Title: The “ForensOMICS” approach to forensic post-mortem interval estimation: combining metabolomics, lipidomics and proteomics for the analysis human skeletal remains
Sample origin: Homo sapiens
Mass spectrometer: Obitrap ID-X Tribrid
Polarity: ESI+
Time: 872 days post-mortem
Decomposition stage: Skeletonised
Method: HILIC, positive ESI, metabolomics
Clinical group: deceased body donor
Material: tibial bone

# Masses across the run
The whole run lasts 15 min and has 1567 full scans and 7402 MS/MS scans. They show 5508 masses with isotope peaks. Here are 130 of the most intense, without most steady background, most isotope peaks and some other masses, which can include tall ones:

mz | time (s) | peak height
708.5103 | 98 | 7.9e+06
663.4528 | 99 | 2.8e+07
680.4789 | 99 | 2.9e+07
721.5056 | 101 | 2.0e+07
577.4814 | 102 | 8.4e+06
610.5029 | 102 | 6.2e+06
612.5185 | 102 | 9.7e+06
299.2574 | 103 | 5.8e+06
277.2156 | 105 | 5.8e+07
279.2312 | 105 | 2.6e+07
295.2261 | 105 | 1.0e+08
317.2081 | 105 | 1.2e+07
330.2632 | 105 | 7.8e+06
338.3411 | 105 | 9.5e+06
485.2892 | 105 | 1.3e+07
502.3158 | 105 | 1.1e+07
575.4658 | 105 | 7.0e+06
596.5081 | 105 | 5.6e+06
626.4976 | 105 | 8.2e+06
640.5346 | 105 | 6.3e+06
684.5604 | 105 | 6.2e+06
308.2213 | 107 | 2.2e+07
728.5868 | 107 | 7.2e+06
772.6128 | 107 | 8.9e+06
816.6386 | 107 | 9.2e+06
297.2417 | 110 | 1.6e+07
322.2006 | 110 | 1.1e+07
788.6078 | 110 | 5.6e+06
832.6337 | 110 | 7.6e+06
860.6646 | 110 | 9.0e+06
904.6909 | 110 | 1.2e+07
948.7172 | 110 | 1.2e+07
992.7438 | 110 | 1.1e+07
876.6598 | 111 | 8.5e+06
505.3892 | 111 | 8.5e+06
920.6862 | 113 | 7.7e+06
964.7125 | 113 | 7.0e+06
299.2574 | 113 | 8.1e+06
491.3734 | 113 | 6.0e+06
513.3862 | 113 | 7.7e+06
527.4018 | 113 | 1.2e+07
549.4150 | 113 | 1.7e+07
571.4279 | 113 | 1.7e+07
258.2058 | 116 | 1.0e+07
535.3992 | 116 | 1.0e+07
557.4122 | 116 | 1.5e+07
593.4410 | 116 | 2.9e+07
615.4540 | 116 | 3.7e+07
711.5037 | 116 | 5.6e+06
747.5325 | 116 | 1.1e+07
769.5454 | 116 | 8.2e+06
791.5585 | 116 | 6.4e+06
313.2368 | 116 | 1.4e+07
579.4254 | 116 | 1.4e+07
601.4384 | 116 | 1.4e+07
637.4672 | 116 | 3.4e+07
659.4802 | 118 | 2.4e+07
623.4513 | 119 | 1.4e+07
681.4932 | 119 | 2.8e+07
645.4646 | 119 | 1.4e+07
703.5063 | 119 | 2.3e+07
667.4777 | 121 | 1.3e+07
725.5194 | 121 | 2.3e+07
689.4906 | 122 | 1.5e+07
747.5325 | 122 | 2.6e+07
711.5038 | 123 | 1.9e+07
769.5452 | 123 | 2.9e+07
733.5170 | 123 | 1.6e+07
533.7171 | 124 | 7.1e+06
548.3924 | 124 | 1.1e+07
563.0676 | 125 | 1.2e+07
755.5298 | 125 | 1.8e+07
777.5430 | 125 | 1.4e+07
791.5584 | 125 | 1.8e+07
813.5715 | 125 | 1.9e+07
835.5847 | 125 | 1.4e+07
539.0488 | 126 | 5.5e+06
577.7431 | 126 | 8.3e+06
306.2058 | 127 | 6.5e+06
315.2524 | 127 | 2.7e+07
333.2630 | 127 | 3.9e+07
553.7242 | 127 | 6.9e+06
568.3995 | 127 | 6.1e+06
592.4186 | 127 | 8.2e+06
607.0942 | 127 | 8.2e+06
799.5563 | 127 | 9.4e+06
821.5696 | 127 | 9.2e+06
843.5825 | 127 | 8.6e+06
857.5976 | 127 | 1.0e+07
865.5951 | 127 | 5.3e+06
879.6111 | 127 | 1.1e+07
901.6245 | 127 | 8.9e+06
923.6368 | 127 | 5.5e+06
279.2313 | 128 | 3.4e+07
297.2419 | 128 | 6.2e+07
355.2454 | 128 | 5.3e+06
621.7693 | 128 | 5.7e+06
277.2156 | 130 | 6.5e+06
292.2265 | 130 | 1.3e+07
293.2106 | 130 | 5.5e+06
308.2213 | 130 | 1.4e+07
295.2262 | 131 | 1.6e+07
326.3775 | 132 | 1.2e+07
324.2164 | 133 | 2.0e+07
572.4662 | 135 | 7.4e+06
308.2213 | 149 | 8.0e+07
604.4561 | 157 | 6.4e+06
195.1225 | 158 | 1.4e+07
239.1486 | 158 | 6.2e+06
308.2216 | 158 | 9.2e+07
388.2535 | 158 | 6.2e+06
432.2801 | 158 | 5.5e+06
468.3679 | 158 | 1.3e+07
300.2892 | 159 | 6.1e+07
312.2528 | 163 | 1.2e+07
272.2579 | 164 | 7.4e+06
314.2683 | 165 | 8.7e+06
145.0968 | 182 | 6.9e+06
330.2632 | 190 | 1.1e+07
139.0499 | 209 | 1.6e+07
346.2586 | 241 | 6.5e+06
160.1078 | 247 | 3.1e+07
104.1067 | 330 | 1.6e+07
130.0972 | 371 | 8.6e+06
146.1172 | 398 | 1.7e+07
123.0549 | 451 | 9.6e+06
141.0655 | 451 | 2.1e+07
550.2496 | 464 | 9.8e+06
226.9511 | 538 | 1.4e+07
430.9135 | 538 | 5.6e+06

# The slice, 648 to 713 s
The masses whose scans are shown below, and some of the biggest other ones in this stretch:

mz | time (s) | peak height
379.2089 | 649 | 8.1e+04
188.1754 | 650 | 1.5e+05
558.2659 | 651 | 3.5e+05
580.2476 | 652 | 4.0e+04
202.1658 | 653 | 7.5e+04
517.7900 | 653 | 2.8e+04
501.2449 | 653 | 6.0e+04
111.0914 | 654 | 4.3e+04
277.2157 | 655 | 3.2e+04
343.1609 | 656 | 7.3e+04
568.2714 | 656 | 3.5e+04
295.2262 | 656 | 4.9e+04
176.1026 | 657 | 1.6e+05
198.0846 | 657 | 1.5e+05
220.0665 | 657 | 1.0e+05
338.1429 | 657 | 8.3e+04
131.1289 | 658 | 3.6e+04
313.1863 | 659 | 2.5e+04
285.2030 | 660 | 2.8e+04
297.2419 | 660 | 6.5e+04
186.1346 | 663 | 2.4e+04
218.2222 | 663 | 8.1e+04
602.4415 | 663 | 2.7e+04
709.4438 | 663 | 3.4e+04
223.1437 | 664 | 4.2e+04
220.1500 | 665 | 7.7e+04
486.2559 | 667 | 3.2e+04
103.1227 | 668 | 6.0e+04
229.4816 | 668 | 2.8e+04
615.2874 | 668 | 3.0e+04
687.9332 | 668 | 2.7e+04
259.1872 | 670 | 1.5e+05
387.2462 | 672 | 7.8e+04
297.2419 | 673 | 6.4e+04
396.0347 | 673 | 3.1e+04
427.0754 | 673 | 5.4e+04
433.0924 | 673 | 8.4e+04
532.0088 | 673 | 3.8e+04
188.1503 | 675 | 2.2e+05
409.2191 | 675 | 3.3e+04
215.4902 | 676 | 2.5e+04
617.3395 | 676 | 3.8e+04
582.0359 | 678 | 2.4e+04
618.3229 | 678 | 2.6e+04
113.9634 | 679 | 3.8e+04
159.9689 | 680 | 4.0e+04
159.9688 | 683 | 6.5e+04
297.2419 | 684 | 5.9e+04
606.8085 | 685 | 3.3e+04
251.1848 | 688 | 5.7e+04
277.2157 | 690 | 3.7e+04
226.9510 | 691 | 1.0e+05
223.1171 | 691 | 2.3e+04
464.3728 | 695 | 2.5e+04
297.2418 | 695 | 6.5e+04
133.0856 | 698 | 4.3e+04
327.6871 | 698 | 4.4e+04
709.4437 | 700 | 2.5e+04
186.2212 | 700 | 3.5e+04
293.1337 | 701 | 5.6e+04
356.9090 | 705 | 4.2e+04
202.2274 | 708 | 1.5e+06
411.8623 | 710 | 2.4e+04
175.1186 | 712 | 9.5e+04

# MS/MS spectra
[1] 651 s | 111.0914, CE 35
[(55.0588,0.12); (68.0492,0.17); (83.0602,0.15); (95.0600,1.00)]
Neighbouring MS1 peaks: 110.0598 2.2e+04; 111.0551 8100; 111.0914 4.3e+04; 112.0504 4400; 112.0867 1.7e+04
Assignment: The ion is C6H11N2+. Confidence 1.00.
Fragment ions:
68.0492 C4H6N+ (C2H5N lost)
83.0602 C4H7N2+ (C2H4 lost)
95.0600 C5H7N2+ (CH4 lost)

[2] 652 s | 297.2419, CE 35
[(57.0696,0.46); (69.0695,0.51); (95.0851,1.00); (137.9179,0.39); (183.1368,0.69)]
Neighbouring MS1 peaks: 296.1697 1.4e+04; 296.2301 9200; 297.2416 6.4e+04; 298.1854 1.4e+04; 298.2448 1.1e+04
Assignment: The ion is C18H33O3+. Confidence 1.00.
Fragment ions:
57.0696 C4H9+
69.0695 C5H9+
95.0851 C7H11+
183.1368 C11H19O2+ (C7H14O lost)

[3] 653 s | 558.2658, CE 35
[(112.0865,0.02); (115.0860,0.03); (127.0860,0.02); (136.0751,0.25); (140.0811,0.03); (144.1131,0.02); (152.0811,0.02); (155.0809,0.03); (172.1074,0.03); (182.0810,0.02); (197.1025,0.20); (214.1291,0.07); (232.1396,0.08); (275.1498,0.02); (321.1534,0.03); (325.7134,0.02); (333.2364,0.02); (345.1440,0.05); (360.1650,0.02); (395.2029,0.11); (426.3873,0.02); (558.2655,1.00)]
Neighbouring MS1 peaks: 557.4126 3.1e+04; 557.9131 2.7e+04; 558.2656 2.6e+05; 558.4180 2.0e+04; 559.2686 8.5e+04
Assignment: C26H36N7O7+; most likely C26H35N7O7 as [M+H]+. No structure assigned. Confidence 0.97. Class: Polypeptides.
Fragment ions:
112.0865 C5H10N3+
115.0860 C5H11N2O+
127.0860 C6H11N2O+
136.0751 C8H10NO+
140.0811 C6H10N3O+
144.1131 C6H14N3O+
152.0811 C7H10N3O+
155.0809 C7H11N2O2+
172.1074 C7H14N3O2+
182.0810 C9H12NO3+
197.1025 C8H13N4O2+
214.1291 C8H16N5O2+
232.1396 C8H18N5O3+
275.1498 C14H19N4O2+
321.1534 C13H19N7O3+•
345.1440 C18H21N2O5+
360.1650 C17H22N5O4+ (C9H14N2O3 lost)
395.2029 C17H27N6O5+ (C9H9NO2 lost)
558.2655 precursor
Chance of each structure for C26H35N7O7 [M+H]+:
N=C(N)NCCCC(NC(=O)CN)C(=O)NC(Cc1ccc(O)cc1)C(=O)NC(Cc1ccc(O)cc1)C(=O)O (in silico) (0.13)
something else (0.87)

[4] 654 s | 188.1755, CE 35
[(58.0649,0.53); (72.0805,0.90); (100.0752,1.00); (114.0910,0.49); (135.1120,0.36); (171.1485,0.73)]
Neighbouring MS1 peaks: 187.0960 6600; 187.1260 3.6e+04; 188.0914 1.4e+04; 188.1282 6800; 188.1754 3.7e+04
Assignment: Level 2: N1-Acetylspermidine | C9H21N3O | [M+H]+ | CC(=O)NCCCNCCCCN.
Fragment ions:
58.0649 C3H8N+ (C6H14N2O lost)
72.0805 C4H10N+ (C5H12N2O lost)
100.0752 C5H10NO+ (C4H12N2 lost)
114.0910 C6H12NO+ (C3H10N2 lost)
171.1485 C9H19N2O+ (NH3 lost)

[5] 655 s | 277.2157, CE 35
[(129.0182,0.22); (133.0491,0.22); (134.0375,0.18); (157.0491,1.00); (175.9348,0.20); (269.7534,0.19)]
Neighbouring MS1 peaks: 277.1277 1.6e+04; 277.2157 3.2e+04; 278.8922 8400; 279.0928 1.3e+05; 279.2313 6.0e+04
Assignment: Best ion formula, uncertain: C18H29O2+. Much of the strong signal is not assigned to this ion.

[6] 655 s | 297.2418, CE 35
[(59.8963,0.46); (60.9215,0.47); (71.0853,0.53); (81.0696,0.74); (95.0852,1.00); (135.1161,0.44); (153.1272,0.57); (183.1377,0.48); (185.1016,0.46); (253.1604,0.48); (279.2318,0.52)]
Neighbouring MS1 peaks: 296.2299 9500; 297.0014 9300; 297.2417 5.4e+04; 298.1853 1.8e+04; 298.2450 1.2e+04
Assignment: The ion is C18H33O3+. Confidence 0.94.
Fragment ions:
71.0853 C5H11+
81.0696 C6H9+
95.0852 C7H11+
135.1161 C10H15+ (C8H18O3 lost)
153.1272 C10H17O+ (C8H16O2 lost)
183.1377 C11H19O2+ (C7H14O lost)
279.2318 C18H31O2+ (H2O lost)

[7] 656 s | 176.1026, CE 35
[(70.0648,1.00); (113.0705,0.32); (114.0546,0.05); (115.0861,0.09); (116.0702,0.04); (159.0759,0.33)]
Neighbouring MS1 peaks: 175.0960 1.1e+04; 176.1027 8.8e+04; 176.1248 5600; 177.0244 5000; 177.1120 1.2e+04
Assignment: Neutral formula C6H13N3O3 ([M+H]+); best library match Citrulline, SMILES N=C(O)NCCCC(N)C(=O)O.
Fragment ions:
70.0648 C4H8N+ (C2H6N2O3 lost)
113.0705 C5H9N2O+ (CH5NO2 lost)
114.0546 C5H8NO2+ (CH6N2O lost)
115.0861 C5H11N2O+ (CH3NO2 lost)
116.0702 C5H10NO2+ (CH4N2O lost)
159.0759 C6H11N2O3+ (NH3 lost)

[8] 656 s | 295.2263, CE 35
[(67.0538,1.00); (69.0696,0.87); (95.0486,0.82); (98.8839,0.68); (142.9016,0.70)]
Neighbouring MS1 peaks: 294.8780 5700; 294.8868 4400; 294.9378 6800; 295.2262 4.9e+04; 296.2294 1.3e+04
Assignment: The ion is C18H31O3+. Confidence 0.92.
Fragment ions:
67.0538 C5H7+
69.0696 C5H9+
95.0486 C6H7O+
Chance of each structure for C18H30O3 [M+H]+:
8-(5-hexylfuran-2-yl)octanoic acid, CCCCCCc1ccc(CCCCCCCC(=O)O)o1 (0.34)
5-Butyl-3-methyl-2-furannonanoic acid, CCCCc1cc(C)c(CCCCCCCCC(=O)O)o1 (0.05)
11-[4-(hydroxymethyl)phenoxy]undecan-1-ol, OCCCCCCCCCCCOc1ccc(CO)cc1 (0.03)
something else (0.58)

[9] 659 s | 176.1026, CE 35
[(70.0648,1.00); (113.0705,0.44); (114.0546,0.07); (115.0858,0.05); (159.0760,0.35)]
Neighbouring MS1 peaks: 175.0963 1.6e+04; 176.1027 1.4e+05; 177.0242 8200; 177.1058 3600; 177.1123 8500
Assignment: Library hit: Citrulline; C6H13N3O3; [M+H]+; N=C(O)NCCCC(N)C(=O)O.
Fragment ions:
70.0648 C4H8N+ (C2H6N2O3 lost)
113.0705 C5H9N2O+ (CH5NO2 lost)
114.0546 C5H8NO2+ (CH6N2O lost)
115.0858 C5H11N2O+ (CH3NO2 lost)
159.0760 C6H11N2O3+ (NH3 lost)

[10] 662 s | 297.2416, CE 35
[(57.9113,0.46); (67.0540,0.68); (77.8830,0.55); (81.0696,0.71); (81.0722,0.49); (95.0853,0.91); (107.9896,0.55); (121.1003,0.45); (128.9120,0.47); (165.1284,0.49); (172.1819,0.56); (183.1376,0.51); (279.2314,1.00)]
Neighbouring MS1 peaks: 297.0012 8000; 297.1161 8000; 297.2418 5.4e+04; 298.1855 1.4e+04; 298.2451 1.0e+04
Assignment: The ion is C18H33O3+. Confidence 0.97.
Fragment ions:
67.0540 C5H7+
81.0696 C6H9+
95.0853 C7H11+
121.1003 C9H13+ (C9H20O3 lost)
183.1376 C11H19O2+ (C7H14O lost)
279.2314 C18H31O2+ (H2O lost)

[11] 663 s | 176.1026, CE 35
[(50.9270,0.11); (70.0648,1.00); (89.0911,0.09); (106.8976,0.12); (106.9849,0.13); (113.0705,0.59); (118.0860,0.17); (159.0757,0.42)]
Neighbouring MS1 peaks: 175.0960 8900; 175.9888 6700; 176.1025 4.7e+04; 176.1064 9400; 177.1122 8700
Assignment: Best structure, with high confidence: Citrulline, NC(=O)NCCCC(N)C(=O)O (C6H13N3O3, [M+H]+). Confidence 0.92.
Fragment ions:
70.0648 C4H8N+ (C2H6N2O3 lost)
113.0705 C5H9N2O+ (CH5NO2 lost)
118.0860 C5H12NO2+ (CH2N2O lost)
159.0757 C6H11N2O3+ (NH3 lost)
Chance of each structure for C6H13N3O3 [M+H]+:
Citrulline, NC(=O)NCCCC(N)C(=O)O (0.92)
something else (0.08)

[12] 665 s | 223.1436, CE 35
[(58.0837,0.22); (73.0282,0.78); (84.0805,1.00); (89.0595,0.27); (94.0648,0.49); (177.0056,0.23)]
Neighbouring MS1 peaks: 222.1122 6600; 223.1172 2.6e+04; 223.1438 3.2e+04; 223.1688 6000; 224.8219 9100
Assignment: The ion is C12H19N2O2+. Confidence 0.95.
Fragment ions:
73.0282 C3H5O2+ (C9H14N2 lost)
84.0805 C5H10N+ (C7H9NO2 lost)
94.0648 C6H8N+ (C6H11NO2 lost)

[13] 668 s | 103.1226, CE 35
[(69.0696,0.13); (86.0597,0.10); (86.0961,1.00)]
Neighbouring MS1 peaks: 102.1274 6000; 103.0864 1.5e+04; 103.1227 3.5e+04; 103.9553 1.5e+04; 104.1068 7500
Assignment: C5H15N2+; most likely C5H14N2 as [M+H]+. No structure assigned. Confidence 0.79.
Fragment ions:
86.0961 C5H12N+ (NH3 lost)
Chance of each structure for C5H14N2 [M+H]+:
Cadaverine, NCCCCCN (0.16)
Dimethylaminopropylamine, CN(C)CCCN (0.06)
N'-methyl-N'-propan-2-ylmethanediamine, CC(C)N(C)CN (0.05)
N-Isopropylethylenediamine, CC(C)NCCN (0.04)
2-methylbutane-1,1-diamine, CCC(C)C(N)N (0.03)
something else (0.66)

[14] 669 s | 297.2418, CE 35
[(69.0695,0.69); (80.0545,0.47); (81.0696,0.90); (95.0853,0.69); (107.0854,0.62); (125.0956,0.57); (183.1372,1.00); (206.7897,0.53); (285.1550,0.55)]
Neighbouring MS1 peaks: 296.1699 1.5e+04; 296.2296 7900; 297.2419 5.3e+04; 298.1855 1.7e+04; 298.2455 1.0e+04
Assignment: The ion is C18H33O3+. Confidence 1.00.
Fragment ions:
69.0695 C5H9+
81.0696 C6H9+
95.0853 C7H11+
107.0854 C8H11+ (C10H22O3 lost)
125.0956 C8H13O+ (C10H20O2 lost)
183.1372 C11H19O2+ (C7H14O lost)

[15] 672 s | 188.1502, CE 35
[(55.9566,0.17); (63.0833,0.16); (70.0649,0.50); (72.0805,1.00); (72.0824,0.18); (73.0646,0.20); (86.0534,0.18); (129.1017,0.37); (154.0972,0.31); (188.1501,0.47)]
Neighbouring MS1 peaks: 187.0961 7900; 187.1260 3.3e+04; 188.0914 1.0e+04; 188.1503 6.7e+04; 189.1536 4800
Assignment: C7H18N5O+; most likely C7H17N5O as [M+H]+. No structure assigned. Confidence 0.92.
Fragment ions:
70.0649 C4H8N+ (C3H10N4O lost)
72.0805 C4H10N+ (C3H8N4O lost)
73.0646 C4H9O+ (C3H9N5 lost)
129.1017 C6H13N2O+ (CH5N3 lost)
188.1501 precursor
Chance of each structure for C7H17N5O [M+H]+:
N=C(N)NCCCCNC(=O)CN (in silico) (0.06)
N=C(N)NCC(=O)NCCCCN (in silico) (0.05)
something else (0.89)

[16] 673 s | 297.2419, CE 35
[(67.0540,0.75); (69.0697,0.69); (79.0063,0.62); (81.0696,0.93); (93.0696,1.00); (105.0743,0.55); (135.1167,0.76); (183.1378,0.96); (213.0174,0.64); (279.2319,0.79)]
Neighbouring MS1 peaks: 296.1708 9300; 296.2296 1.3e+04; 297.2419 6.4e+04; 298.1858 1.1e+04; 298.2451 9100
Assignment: The ion is C18H33O3+. Confidence 1.00.
Fragment ions:
67.0540 C5H7+
69.0697 C5H9+
81.0696 C6H9+
93.0696 C7H9+
135.1167 C10H15+ (C8H18O3 lost)
183.1378 C11H19O2+ (C7H14O lost)

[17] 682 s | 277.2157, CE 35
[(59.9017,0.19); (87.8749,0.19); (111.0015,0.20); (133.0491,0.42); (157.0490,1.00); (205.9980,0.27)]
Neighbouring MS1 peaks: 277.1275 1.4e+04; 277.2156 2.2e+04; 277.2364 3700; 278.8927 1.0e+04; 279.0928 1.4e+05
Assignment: Best ion formula, uncertain: C18H29O2+. This ion alone may not settle the call. Much of the strong signal is not assigned to this ion.

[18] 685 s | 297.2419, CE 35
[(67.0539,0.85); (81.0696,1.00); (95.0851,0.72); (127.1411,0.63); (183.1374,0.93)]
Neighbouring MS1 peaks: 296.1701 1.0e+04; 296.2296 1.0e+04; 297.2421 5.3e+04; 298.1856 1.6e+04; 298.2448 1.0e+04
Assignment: The ion is C18H33O3+. Confidence 0.97.
Fragment ions:
67.0539 C5H7+
81.0696 C6H9+
95.0851 C7H11+
183.1374 C11H19O2+ (C7H14O lost)

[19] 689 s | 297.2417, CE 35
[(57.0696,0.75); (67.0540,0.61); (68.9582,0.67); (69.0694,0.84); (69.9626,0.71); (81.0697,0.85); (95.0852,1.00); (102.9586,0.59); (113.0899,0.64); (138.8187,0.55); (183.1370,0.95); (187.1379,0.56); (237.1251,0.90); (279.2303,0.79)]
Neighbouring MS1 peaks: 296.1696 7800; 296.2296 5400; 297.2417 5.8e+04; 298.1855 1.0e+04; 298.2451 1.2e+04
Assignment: The ion is C18H33O3+. Confidence 0.97.
Fragment ions:
57.0696 C4H9+
67.0540 C5H7+
69.0694 C5H9+
81.0697 C6H9+
95.0852 C7H11+
183.1370 C11H19O2+ (C7H14O lost)
279.2303 C18H31O2+ (H2O lost)

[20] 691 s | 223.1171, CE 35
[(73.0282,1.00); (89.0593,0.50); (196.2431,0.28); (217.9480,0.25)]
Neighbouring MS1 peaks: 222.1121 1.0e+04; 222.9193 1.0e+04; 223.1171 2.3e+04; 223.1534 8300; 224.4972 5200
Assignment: The ion is C9H19O6+. Confidence 0.96.
Fragment ions:
73.0282 C3H5O2+ (C6H14O4 lost)
89.0593 C4H9O2+ (C5H10O4 lost)

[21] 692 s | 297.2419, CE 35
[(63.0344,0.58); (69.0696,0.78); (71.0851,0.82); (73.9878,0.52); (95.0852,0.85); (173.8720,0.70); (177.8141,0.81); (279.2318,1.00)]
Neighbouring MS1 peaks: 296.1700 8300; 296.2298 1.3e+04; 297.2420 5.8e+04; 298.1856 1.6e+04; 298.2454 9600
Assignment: The ion is C18H33O3+. Confidence 0.94.
Fragment ions:
69.0696 C5H9+
71.0851 C5H11+
95.0852 C7H11+
279.2318 C18H31O2+ (H2O lost)
Chance of each structure for C18H32O3 [M+H]+:
Pseudopyronine b, CCCCCCCC1CC(O)=C(CCCCCC)C(=O)O1 (0.12)
something else (0.88)

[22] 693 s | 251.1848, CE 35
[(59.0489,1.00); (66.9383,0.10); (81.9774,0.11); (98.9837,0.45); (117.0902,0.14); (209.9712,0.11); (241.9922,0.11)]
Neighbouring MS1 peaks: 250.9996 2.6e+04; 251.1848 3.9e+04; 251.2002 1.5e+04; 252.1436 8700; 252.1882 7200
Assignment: C12H27O5+; most likely C12H26O5 as [M+H]+. No structure assigned. Confidence 0.92.
Fragment ions:
59.0489 C3H7O+ (C9H20O4 lost)
117.0902 C6H13O2+ (C6H14O3 lost)
Chance of each structure for C12H26O5 [M+H]+:
Tetrapropylene glycol, CC(O)COC(C)COC(C)COC(C)CO (0.46)
3-[3-[3-(3-hydroxypropoxy)propoxy]propoxy]propan-1-ol, OCCCOCCCOCCCOCCCO (0.10)
CC(O)COCC(C)OC(C)COCC(C)O (0.06)
CC(O)COC(C)COCC(C)OCC(C)O (0.06)
1-[2-[2-(2-hydroxypropoxy)propoxy]propoxy]propan-2-ol, CC(O)COCC(C)OCC(C)OCC(C)O (0.06)
something else (0.26)

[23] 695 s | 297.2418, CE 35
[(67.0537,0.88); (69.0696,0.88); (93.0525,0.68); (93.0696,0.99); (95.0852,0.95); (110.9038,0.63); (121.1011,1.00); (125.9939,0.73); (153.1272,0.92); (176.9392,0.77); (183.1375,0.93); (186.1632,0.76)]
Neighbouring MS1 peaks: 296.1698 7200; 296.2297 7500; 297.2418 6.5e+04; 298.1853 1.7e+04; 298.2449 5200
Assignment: The ion is C18H33O3+. Confidence 0.94.
Fragment ions:
67.0537 C5H7+
69.0696 C5H9+
93.0696 C7H9+
95.0852 C7H11+
121.1011 C9H13+ (C9H20O3 lost)
153.1272 C10H17O+ (C8H16O2 lost)
183.1375 C11H19O2+ (C7H14O lost)

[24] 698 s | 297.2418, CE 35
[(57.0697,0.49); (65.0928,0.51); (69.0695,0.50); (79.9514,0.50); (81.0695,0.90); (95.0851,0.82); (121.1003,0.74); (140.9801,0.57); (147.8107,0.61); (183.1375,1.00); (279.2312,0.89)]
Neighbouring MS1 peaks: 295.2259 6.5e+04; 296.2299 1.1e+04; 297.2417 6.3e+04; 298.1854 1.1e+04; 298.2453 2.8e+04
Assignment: The ion is C18H33O3+. Confidence 1.00.
Fragment ions:
57.0697 C4H9+
69.0695 C5H9+
81.0695 C6H9+
95.0851 C7H11+
121.1003 C9H13+ (C9H20O3 lost)
183.1375 C11H19O2+ (C7H14O lost)
279.2312 C18H31O2+ (H2O lost)

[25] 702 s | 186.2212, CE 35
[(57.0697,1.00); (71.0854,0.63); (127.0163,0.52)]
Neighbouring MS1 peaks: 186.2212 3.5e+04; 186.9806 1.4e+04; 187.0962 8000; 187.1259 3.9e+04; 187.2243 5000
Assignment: The ion is C12H28N+. Confidence 1.00.
Fragment ions:
57.0697 C4H9+ (C8H19N lost)
71.0854 C5H11+ (C7H17N lost)

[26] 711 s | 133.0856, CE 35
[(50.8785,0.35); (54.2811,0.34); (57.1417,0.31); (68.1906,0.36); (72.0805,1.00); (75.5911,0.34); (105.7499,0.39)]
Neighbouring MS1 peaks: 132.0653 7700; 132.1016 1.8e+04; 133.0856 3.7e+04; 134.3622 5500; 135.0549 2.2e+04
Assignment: The ion is C6H13O3+. This scan alone may not settle the call. Much of the strong signal is not assigned to this ion.

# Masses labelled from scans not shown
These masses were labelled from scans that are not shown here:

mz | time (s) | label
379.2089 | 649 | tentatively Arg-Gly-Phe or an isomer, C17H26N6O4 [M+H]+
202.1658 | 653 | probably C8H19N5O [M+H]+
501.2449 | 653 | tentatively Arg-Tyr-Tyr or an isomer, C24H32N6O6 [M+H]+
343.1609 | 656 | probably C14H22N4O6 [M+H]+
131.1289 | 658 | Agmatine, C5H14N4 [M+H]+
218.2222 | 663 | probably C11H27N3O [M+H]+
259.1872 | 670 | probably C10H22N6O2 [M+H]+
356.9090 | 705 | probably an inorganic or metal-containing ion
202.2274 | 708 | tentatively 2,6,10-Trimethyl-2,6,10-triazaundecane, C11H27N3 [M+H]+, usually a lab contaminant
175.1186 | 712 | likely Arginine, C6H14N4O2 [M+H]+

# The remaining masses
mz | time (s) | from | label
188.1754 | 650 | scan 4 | putatively N1-Acetylspermidine, C9H21N3O [M+H]+
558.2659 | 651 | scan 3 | probably C26H35N7O7 [M+H]+
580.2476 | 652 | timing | probably [M+Na]+ of the molecule that gives 558.2659 (C26H35N7O7)
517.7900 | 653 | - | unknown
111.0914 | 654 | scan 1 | C6H11N2+
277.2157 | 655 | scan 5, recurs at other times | tentatively C18H29O2+ (the spectrum may be mixed) (perhaps background, or a peak's tail)
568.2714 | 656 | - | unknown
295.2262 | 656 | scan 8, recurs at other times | C18H31O3+ (perhaps background, or a peak's tail)
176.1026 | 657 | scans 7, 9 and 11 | putatively Citrulline, C6H13N3O3 [M+H]+
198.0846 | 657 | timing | probably [M+Na]+ of the molecule that gives 176.1026 (putatively Citrulline)
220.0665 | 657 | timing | probably [M+2Na-H]+ of the molecule that gives 176.1026 (putatively Citrulline)
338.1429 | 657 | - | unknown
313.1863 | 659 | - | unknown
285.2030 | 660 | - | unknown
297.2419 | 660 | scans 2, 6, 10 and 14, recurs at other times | C18H33O3+ (perhaps background, or a peak's tail)
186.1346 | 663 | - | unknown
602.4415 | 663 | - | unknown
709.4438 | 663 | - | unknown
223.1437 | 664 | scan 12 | C12H19N2O2+
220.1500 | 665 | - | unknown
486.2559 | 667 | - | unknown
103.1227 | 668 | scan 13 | probably C5H14N2 [M+H]+
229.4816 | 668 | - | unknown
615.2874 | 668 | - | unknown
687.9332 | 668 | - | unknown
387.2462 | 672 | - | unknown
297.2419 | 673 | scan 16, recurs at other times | C18H33O3+ (perhaps background, or a peak's tail)
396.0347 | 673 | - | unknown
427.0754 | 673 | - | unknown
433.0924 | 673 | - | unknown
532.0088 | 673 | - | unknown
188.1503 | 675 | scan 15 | probably C7H17N5O [M+H]+
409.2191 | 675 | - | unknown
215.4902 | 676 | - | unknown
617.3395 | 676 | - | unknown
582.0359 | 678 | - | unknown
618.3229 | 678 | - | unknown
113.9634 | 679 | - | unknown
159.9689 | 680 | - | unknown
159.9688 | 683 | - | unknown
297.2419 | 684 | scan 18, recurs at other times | C18H33O3+ (perhaps background, or a peak's tail)
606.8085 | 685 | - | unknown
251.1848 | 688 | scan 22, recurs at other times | probably C12H26O5 [M+H]+ (perhaps background, or a peak's tail)
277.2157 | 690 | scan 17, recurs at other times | tentatively C18H29O2+ (the spectrum may be mixed) (perhaps background, or a peak's tail)
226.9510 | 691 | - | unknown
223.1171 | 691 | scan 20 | C9H19O6+
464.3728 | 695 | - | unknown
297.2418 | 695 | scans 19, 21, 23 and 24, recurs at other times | C18H33O3+ (perhaps background, or a peak's tail)
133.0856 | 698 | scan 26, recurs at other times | probably C6H13O3+ (the spectrum may be mixed) (perhaps background, or a peak's tail)
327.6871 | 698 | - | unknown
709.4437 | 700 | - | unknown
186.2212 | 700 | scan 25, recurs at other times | C12H28N+ (perhaps background, or a peak's tail)
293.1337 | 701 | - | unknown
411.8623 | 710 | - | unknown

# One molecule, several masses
- At 651 s, 2 masses probably come from one molecule, C26H35N7O7: 558.2659 [M+H]+ and 580.2476 [M+Na]+.
- At 657 s, 3 masses probably come from one molecule, putatively Citrulline (C6H13N3O3): 176.1026 [M+H]+, 198.0846 [M+Na]+ and 220.0665 [M+2Na-H]+.